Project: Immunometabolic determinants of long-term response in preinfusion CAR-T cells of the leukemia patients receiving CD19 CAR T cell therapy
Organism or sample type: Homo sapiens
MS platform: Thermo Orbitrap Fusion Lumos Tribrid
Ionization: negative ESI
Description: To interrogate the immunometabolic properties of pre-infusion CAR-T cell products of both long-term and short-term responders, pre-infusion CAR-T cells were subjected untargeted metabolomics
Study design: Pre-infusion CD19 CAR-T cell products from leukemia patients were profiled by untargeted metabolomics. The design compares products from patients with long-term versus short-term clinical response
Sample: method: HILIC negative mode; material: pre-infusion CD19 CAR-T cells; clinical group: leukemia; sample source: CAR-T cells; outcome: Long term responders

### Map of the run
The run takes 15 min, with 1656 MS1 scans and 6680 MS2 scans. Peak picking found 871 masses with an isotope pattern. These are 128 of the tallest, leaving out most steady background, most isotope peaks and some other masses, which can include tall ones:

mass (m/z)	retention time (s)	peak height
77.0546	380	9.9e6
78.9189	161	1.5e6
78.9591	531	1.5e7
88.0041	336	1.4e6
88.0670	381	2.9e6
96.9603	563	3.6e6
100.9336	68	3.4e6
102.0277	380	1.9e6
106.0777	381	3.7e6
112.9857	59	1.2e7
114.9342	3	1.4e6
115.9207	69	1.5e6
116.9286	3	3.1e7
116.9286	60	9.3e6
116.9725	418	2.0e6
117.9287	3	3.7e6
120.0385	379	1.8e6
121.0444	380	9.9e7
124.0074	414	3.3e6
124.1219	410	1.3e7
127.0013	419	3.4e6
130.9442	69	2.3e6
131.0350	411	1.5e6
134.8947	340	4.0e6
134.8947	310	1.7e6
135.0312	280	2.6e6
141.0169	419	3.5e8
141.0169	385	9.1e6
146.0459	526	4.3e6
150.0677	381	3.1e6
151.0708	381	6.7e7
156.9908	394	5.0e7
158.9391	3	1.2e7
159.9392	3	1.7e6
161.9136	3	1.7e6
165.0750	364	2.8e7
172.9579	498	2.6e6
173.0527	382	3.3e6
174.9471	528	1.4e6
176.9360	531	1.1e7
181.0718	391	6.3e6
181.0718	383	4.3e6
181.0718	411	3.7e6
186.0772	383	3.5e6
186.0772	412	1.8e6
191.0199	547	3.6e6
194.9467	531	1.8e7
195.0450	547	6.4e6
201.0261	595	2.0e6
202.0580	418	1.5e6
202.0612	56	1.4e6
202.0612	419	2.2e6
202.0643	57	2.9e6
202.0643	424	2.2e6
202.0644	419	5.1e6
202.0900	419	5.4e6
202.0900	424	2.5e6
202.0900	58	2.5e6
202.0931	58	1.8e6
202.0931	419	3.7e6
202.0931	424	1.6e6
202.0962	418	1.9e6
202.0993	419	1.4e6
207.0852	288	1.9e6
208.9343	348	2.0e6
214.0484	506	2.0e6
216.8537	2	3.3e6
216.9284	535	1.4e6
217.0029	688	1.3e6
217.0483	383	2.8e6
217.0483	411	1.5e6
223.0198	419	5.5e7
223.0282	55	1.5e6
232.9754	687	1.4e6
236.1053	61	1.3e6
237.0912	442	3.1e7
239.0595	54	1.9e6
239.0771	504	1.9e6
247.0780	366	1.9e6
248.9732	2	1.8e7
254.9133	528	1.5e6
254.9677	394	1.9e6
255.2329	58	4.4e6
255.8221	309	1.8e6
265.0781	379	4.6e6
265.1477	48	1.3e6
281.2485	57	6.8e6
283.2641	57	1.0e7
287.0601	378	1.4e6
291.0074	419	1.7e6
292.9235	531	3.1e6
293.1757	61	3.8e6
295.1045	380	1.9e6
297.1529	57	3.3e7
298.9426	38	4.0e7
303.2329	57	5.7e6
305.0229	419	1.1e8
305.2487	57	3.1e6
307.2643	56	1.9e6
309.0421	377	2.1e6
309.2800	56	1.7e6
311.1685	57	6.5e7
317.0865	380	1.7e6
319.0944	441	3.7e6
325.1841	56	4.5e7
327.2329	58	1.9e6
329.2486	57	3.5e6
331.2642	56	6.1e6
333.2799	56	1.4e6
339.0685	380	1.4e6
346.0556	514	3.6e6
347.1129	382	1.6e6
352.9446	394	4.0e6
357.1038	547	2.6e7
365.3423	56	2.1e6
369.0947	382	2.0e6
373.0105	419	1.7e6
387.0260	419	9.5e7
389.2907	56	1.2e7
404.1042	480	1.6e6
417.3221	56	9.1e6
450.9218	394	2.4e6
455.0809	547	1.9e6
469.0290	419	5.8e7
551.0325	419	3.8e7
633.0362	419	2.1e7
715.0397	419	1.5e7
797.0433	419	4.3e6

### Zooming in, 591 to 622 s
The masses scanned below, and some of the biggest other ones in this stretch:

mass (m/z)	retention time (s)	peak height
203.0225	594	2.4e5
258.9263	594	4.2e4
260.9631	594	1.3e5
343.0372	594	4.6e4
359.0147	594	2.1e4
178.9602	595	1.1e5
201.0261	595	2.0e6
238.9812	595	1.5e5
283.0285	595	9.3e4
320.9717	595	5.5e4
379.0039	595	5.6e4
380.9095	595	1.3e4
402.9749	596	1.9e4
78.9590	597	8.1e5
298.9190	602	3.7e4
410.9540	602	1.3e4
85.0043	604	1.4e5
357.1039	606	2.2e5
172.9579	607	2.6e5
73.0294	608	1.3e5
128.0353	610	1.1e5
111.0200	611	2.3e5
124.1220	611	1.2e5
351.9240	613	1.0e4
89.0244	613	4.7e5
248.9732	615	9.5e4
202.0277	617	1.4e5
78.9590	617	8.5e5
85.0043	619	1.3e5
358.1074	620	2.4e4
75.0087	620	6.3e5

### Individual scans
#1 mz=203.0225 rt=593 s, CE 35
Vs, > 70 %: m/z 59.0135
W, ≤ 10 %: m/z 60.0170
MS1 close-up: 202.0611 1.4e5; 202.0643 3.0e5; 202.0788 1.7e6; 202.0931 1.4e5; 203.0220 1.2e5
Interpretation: Small ions: 59.0135 C2H3O2-. Ranked ion formulas (unconfirmed): C6H8N2O4P- 0.25; C7H8ClN2O3- 0.10.

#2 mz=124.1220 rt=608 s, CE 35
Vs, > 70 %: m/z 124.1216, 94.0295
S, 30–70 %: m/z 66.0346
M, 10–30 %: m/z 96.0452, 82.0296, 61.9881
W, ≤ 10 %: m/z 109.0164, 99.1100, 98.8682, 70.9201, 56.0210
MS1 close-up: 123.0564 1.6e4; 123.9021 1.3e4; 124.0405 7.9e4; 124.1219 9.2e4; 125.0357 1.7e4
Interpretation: No confident match or formula. The spectrum may be mixed.

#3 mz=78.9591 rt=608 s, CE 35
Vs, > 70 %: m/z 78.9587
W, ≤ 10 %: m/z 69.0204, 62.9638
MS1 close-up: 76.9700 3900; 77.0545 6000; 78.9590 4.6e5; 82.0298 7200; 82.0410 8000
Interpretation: Tentative composition CClO2-. This scan alone may not settle the call.

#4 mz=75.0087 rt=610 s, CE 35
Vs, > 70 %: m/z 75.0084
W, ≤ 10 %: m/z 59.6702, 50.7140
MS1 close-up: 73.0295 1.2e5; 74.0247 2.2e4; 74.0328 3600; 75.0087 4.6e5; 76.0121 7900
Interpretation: The ion is C2H3O3-. This scan alone may not settle the call.

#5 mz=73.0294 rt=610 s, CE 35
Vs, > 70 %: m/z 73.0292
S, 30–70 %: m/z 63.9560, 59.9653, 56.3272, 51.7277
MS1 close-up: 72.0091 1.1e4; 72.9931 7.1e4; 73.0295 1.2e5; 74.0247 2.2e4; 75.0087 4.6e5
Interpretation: The ion is C3H5O2-. May be an in-source fragment.

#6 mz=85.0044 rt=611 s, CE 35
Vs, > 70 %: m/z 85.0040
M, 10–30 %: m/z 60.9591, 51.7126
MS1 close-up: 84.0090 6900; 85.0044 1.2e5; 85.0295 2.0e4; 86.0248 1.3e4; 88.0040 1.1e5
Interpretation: The ion is C2HN2O2-. This scan alone may not settle the call.

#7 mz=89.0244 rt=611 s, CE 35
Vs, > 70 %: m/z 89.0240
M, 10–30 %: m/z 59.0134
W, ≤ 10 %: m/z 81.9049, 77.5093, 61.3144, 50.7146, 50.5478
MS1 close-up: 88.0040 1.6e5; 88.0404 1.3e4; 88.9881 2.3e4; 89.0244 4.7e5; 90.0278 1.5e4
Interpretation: The ion is C3H5O3-. This scan alone may not settle the call.

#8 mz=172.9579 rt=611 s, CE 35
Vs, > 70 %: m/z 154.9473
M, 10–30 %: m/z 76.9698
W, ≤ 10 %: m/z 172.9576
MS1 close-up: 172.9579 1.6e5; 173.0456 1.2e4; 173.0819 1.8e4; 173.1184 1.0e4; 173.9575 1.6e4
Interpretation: Reads as inorganic or metal-containing ion. This scan alone may not settle the call. Estimated probability 0.78.

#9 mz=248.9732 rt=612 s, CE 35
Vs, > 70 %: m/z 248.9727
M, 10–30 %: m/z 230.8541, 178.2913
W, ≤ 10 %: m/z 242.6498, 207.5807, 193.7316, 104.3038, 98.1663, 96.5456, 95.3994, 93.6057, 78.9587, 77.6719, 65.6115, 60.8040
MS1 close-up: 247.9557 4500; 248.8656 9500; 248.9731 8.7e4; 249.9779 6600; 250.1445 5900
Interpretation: Reads as inorganic or metal-containing ion. This scan alone may not settle the call. Estimated probability 0.78.

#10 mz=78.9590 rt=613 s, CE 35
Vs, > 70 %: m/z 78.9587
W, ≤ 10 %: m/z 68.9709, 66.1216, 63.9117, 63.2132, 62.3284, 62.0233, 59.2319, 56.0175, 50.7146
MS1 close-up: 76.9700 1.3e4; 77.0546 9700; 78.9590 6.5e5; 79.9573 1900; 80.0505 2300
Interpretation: Tentative composition CClO2-. This scan alone may not settle the call.

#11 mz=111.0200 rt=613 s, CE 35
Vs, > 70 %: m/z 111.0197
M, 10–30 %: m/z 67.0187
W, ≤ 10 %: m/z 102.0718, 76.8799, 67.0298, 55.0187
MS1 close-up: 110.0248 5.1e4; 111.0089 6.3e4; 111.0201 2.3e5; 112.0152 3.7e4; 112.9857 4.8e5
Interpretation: The ion is C4H3N2O2-.

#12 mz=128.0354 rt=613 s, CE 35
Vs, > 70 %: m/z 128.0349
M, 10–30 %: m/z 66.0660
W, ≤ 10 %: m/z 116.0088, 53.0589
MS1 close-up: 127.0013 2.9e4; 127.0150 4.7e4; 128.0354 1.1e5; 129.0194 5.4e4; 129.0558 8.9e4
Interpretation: The ion is C5H6NO3-.

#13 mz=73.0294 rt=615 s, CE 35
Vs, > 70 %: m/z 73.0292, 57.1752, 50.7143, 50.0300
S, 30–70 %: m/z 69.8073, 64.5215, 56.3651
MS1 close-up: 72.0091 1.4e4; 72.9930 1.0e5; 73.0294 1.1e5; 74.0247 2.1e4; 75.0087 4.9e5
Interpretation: The ion is C3H5O2-. May be an in-source fragment. Some main peaks are unassigned, so the spectrum may be mixed.

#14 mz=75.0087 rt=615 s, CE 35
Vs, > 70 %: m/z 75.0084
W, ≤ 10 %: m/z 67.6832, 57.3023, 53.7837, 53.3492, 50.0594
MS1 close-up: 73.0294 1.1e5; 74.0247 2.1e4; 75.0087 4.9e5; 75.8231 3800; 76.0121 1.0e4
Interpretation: The ion is C2H3O3-. This scan alone may not settle the call.

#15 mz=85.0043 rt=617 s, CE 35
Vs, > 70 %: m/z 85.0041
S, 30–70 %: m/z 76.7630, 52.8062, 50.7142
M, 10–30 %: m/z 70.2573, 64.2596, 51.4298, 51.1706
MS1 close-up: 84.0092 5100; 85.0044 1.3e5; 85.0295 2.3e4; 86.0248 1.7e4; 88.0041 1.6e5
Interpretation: The ion is C2HN2O2-. This scan alone may not settle the call. Some main peaks are unassigned, so the spectrum may be mixed.

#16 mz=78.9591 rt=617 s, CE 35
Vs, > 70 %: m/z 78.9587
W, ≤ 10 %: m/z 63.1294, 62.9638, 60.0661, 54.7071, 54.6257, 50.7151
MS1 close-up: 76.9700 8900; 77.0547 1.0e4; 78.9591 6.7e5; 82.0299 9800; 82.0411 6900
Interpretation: Tentative composition CClO2-. This scan alone may not settle the call.

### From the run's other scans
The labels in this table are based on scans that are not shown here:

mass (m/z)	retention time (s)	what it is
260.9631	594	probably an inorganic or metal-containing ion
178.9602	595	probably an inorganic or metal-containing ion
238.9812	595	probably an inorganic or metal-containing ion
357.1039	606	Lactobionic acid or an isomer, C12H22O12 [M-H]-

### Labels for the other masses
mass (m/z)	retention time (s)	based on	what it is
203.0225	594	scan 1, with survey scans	probably an isotope peak of 201.0261
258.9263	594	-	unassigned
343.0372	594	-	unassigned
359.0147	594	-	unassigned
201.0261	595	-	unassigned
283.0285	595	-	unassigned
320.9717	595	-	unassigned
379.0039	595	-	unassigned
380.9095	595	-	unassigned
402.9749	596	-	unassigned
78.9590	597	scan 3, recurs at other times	tentatively CClO2- (perhaps background, or a peak's tail)
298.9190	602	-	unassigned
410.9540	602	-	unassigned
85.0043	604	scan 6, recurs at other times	probably C2HN2O2- (perhaps background, or a peak's tail)
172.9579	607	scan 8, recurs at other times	probably an inorganic or metal-containing ion (perhaps background, or a peak's tail)
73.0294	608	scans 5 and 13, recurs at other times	probably C3H5O2- (perhaps background, or a peak's tail)
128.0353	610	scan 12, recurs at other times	probably C5H6NO3- (perhaps background, or a peak's tail)
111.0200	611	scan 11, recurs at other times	probably C4H3N2O2- (perhaps background, or a peak's tail)
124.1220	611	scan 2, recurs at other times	unassigned (perhaps background, or a peak's tail)
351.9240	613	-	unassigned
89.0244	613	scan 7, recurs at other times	probably C3H5O3- (perhaps background, or a peak's tail)
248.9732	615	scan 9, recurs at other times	probably an inorganic or metal-containing ion (perhaps background, or a peak's tail)
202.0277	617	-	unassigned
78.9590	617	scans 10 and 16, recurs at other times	tentatively CClO2- (perhaps background, or a peak's tail)
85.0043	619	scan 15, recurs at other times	probably C2HN2O2- (the spectrum may be mixed) (perhaps background, or a peak's tail)
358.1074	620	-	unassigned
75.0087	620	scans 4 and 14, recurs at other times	probably C2H3O3- (perhaps background, or a peak's tail)